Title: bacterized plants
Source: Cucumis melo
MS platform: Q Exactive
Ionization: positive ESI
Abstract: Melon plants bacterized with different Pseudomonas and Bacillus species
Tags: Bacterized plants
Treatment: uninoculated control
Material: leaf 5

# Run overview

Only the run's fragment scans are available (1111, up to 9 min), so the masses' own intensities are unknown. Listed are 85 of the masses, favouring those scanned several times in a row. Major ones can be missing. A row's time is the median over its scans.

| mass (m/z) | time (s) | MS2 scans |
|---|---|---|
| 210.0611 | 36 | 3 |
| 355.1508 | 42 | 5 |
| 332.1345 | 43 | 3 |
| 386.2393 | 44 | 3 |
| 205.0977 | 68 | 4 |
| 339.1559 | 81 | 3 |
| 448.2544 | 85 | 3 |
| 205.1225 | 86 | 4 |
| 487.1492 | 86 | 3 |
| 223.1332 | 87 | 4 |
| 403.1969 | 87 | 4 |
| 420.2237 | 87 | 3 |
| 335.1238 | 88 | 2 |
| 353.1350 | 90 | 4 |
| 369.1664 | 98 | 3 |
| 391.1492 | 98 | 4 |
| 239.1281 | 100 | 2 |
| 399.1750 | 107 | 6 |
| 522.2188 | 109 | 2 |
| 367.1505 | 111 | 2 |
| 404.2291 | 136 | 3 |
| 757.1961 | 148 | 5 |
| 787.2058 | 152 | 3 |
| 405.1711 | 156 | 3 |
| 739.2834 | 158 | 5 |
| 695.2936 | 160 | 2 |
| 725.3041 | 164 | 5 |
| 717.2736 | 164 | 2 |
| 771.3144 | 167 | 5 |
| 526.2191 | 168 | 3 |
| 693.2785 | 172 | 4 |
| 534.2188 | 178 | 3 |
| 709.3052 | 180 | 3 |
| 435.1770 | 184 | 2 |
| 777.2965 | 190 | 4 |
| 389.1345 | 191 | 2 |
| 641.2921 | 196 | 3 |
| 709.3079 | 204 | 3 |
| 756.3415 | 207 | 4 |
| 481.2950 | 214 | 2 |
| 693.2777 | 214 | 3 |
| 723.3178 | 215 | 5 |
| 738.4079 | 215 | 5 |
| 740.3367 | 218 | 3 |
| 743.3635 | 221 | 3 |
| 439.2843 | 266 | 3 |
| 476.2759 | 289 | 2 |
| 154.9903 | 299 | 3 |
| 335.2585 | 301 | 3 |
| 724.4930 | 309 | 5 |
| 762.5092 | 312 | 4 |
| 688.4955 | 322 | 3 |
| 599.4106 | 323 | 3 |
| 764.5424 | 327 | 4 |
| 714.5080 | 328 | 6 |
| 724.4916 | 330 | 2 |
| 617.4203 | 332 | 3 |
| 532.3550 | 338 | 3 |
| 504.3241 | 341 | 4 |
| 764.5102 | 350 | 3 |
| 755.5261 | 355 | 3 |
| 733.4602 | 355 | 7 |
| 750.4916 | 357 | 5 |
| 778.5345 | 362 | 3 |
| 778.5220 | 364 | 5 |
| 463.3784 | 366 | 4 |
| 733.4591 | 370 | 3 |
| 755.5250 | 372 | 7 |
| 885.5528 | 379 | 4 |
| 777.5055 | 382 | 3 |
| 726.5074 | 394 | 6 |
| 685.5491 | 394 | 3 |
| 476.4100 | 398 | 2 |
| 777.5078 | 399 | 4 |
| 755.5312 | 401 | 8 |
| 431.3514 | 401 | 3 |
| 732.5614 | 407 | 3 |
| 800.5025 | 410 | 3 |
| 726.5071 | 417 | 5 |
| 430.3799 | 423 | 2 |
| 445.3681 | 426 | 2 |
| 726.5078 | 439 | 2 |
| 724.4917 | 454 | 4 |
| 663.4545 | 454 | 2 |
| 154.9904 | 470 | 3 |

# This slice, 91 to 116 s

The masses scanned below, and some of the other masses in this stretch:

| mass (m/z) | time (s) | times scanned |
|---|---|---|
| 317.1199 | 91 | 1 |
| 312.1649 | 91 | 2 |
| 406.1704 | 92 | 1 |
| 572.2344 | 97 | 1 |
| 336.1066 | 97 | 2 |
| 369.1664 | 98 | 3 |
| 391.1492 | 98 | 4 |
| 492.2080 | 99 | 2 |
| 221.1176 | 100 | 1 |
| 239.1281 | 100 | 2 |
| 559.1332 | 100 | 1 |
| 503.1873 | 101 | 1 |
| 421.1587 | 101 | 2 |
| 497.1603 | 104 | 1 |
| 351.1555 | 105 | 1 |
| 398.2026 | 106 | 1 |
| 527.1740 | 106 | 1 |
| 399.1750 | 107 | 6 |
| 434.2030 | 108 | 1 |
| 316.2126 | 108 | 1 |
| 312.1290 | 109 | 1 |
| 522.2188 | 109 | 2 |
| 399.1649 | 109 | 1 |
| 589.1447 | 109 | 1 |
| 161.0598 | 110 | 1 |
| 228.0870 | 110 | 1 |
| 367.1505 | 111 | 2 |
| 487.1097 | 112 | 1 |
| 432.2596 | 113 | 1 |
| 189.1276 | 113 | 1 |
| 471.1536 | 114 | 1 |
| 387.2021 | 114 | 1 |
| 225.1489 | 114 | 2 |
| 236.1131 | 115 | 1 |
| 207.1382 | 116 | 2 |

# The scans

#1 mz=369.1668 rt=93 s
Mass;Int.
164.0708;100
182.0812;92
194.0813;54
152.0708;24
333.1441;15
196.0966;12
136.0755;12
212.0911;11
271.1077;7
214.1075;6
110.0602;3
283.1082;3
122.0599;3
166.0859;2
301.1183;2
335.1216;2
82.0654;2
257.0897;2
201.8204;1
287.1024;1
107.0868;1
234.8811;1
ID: Small ions: 152.0708 C8H10NO2+, 136.0755 C8H10NO+. Formula candidates: C17H25N2O7+ 0.18.

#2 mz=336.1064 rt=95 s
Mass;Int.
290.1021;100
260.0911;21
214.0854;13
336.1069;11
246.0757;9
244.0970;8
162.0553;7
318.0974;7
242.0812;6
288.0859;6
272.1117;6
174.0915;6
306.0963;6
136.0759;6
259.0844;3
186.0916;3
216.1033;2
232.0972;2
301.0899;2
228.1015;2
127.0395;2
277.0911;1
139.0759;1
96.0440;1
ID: Likely formula C16H17NO7 ([M+H]+, ion C16H18NO7+).
Possible structures for C16H17NO7 [M+H]+ (probability):
  Salfredin A7, CC(C(=O)O)C1Cc2c(cc3c(c2O)CN(C(C)C(=O)O)C3=O)O1 (0.13)
  CCN1C(=O)c2c(cc3c(c2O)OCO3)C2=CC(O)C(O)C(O)C21 (0.03)
  not listed (0.84)

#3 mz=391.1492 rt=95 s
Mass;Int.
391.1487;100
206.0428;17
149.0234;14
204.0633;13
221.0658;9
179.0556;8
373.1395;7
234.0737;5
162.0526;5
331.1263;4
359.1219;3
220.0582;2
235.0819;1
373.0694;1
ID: Losses from the precursor: H2O to 373.1395, CH4O to 359.1219. Formula candidates: C15H29NaO8P+ 0.76; C19H23N2O7+ 0.20. Top candidate: [M+Na]+ of C15H29O8P.

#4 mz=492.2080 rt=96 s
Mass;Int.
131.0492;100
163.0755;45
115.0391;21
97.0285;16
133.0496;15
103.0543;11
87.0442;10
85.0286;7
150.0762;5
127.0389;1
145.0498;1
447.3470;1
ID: Likely formula C21H30O12 ([M+NH4]+, ion C21H34NO12+).
Possible structures for C21H30O12 [M+NH4]+ (probability):
  COc1cc(C=CCO)ccc1OC1OC(CO)C(O)C(OC2OCC(O)(CO)C2O)C1O (0.06)
  COc1cc(C=CCOC2OC(COC3OCC(O)(CO)C3O)C(O)C(O)C2O)ccc1O (0.04)
  COc1cc(C=CCO)ccc1OC1OC(COC2OCC(O)(CO)C2O)C(O)C(O)C1O (0.04)
  not listed (0.86)

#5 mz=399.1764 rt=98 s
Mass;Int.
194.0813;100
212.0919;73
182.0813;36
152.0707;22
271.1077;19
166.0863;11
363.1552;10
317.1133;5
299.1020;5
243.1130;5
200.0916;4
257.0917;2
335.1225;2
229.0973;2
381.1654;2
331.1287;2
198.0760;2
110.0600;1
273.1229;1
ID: Losses from the precursor: 2 H2O to 363.1552. Best ion formula, uncertain: C18H27N2O8+.

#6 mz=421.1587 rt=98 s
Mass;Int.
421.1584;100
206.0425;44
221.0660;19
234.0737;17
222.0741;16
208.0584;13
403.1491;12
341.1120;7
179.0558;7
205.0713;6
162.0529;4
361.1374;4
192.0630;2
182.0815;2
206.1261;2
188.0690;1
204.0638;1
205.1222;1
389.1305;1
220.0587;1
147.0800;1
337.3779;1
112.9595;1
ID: Best ion formula, uncertain: C18H26N2NaO8+.

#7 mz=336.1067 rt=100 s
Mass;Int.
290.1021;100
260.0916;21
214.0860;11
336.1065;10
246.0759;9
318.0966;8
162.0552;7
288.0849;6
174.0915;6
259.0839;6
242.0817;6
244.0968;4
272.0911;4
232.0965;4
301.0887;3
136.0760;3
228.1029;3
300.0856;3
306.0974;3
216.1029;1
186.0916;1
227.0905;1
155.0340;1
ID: Losses from the precursor: CH2O2 to 290.1021. Likely formula C16H17NO7 ([M+H]+, ion C16H18NO7+).
Possible structures for C16H17NO7 [M+H]+ (probability):
  Salfredin A7, CC(C(=O)O)C1Cc2c(cc3c(c2O)CN(C(C)C(=O)O)C3=O)O1 (0.13)
  CCN1C(=O)c2c(cc3c(c2O)OCO3)C2=CC(O)C(O)C(O)C21 (0.03)
  not listed (0.84)

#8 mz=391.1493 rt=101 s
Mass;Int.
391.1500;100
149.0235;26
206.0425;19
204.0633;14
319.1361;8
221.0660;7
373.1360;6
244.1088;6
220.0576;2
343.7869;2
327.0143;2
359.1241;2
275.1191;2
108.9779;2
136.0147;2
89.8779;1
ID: Formula candidates: C19H23N2O7+ 0.27.

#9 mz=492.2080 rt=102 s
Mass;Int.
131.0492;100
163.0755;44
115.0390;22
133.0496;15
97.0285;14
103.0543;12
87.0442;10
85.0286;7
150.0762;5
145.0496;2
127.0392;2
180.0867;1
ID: Likely formula C21H30O12 ([M+NH4]+, ion C21H34NO12+).
Possible structures for C21H30O12 [M+NH4]+ (probability):
  COc1cc(C=CCO)ccc1OC1OC(CO)C(O)C(OC2OCC(O)(CO)C2O)C1O (0.06)
  COc1cc(C=CCOC2OC(COC3OCC(O)(CO)C3O)C(O)C(O)C2O)ccc1O (0.04)
  COc1cc(C=CCO)ccc1OC1OC(COC2OCC(O)(CO)C2O)C(O)C(O)C1O (0.04)
  not listed (0.86)

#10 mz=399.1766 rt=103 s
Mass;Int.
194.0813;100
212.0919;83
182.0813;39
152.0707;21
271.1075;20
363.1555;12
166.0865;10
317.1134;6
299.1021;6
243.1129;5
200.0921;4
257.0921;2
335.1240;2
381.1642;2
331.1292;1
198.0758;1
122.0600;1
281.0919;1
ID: Losses from the precursor: 2 H2O to 363.1555. Best ion formula, uncertain: C18H27N2O8+.

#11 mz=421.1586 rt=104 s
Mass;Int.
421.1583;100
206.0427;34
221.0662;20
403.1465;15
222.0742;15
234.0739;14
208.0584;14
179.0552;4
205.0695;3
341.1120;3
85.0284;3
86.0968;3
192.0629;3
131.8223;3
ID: Best ion formula, uncertain: C18H26N2NaO8+.

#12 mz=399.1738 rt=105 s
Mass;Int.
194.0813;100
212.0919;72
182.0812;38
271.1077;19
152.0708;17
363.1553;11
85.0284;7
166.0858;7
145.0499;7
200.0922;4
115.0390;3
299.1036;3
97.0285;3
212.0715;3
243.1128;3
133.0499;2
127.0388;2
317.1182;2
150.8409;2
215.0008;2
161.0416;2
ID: Small ions: 152.0708 C8H10NO2+, 145.0499 C6H9O4+, 85.0284 C4H5O2+.

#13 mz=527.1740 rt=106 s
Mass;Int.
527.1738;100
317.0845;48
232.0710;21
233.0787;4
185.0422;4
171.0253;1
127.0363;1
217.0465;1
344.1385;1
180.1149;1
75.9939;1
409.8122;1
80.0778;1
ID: [M+Na]+ of C22H32O13; a weak lead is COc1cc(C=CCO)cc(OC)c1OC1OC(CO)C(O)C(O)C1OC1OCC(O)(CO)C1O or something close to it. Likely class: Organooxygen compounds.
Possible structures for C22H32O13 [M+Na]+ (probability):
  COc1cc(C=CCO)cc(OC)c1OC1OC(CO)C(O)C(O)C1OC1OCC(O)(CO)C1O (0.19)
  Tinosinen, COc1cc(C=CCO)cc(OC)c1OC1OC(CO)C(O)C(OC2OCC(O)(CO)C2O)C1O (0.16)
  COc1cc(C=CCO)cc(OC)c1OC1OC(CO)C(O)C(OC2OCC(O)(OC)C2O)C1O (0.04)
  not listed (0.61)

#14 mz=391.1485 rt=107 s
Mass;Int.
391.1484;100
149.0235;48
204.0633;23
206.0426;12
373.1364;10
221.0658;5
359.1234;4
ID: Formula candidates: C17H24N2NaO7+ 0.17.

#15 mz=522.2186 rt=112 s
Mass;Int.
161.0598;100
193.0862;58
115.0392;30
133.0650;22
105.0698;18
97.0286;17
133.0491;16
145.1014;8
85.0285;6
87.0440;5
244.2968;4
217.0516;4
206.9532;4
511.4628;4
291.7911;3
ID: Elutes with scan 13, and the two masses fit one molecule, C22H32O13, as [M+Na]+ there and [M+NH4]+ here. The ion is then C22H36NO13+.
Possible structures for C22H32O13 [M+NH4]+ (probability):
  Tinosinen, COc1cc(C=CCO)cc(OC)c1OC1OC(CO)C(O)C(OC2OCC(O)(CO)C2O)C1O (0.28)
  COc1cc(C=CCO)cc(OC)c1OC1OC(CO)C(O)C(O)C1OC1OCC(O)(CO)C1O (0.19)
  COc1cc(C=CCO)cc(OC2OC(CO)C(O)C(O)C2OC2OCC(O)(CO)C2O)c1OC (0.05)
  COc1cc(C=CCO)cc(OC)c1OC1OCC(O)(COC2OC(CO)C(O)C(O)C2O)C1O (0.05)
  COc1cc(C=CCO)cc(OC)c1OC1OC(COC2OCC(O)(CO)C2O)C(O)C(O)C1O (0.05)
  not listed (0.38)

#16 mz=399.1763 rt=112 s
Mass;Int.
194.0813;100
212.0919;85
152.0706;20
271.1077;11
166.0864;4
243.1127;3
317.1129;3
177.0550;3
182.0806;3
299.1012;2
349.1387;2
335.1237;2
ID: Likely formula C18H26N2O8 ([M+H]+, ion C18H27N2O8+).

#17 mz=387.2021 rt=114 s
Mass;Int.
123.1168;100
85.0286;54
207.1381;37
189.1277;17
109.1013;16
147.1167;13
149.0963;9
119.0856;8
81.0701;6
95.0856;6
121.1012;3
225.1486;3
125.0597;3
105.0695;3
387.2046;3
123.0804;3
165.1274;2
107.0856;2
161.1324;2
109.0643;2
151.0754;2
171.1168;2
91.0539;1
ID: Losses from the precursor: C6H12O6 to 207.1381. Likely formula C19H30O8 ([M+H]+, ion C19H31O8+).
Possible structures for C19H30O8 [M+H]+ (probability):
  CC(=O)C=C(O)C1=C(C)CC(OC2OC(CO)C(O)C(O)C2O)CC1(C)C (0.32)
  CC(=O)C=CC12OC1(C)CC(OC1OC(CO)C(O)C(O)C1O)CC2(C)C (0.11)
  Citroside A, CC(=O)C=C=C1C(C)(C)CC(O)CC1(C)OC1OC(CO)C(O)C(O)C1O (0.04)
  not listed (0.53)

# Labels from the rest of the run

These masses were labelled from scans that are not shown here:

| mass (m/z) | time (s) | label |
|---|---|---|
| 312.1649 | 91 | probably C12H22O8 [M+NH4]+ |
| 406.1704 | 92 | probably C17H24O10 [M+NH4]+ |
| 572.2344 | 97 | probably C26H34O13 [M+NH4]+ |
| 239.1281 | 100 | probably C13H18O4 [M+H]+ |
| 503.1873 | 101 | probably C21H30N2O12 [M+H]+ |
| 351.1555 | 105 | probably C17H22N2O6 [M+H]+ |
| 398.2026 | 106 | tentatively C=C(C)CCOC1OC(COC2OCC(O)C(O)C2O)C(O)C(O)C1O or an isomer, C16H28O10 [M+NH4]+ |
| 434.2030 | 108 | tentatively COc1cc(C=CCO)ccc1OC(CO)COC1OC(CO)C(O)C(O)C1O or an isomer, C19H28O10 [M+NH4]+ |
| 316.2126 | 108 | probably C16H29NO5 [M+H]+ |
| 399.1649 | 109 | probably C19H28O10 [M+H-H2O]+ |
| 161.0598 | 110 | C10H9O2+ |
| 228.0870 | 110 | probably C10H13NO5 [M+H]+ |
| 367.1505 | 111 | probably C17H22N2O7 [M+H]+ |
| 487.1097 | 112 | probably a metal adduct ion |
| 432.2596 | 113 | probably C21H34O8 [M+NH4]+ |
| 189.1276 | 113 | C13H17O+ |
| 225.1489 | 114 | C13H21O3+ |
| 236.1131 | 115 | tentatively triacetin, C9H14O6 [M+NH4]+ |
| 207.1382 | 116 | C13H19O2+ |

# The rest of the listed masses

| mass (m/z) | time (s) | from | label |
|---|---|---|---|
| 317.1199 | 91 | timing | probably [M+Na]+ of the molecule that gives 312.1649 (C12H22O8) |
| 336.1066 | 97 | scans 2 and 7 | probably C16H17NO7 [M+H]+ |
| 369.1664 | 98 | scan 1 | unlabelled |
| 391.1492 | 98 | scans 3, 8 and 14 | unlabelled |
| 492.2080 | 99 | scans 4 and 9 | probably C21H30O12 [M+NH4]+ |
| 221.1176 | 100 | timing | probably [M+H-H2O]+ of the molecule that gives 239.1281 (C13H18O4) |
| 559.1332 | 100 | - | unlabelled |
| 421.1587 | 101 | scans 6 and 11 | tentatively C18H26N2NaO8+ |
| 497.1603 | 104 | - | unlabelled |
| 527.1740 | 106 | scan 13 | tentatively COc1cc(C=CCO)cc(OC)c1OC1OC(CO)C(O)C(O)C1OC1OCC(O)(CO)C1O or an isomer, C22H32O13 [M+Na]+ |
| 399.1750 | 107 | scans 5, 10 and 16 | probably C18H26N2O8 [M+H]+ |
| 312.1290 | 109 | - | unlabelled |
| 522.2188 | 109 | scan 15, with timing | probably [M+NH4]+ of the molecule that gives 527.1740 (C22H32O13) |
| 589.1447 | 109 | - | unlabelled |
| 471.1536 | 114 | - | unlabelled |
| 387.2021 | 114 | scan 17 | probably C19H30O8 [M+H]+ |

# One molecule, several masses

- At 91 s, 2 masses probably come from one molecule, C12H22O8: 312.1649 [M+NH4]+ and 317.1199 [M+Na]+.
- At 100 s, 2 masses probably come from one molecule, C13H18O4: 239.1281 [M+H]+ and 221.1176 [M+H-H2O]+.
- At 106 s, 2 masses probably come from one molecule, tentatively COc1cc(C=CCO)cc(OC)c1OC1OC(CO)C(O)C(O)C1OC1OCC(O)(CO)C1O or an isomer (C22H32O13): 527.1740 [M+Na]+ and 522.2188 [M+NH4]+.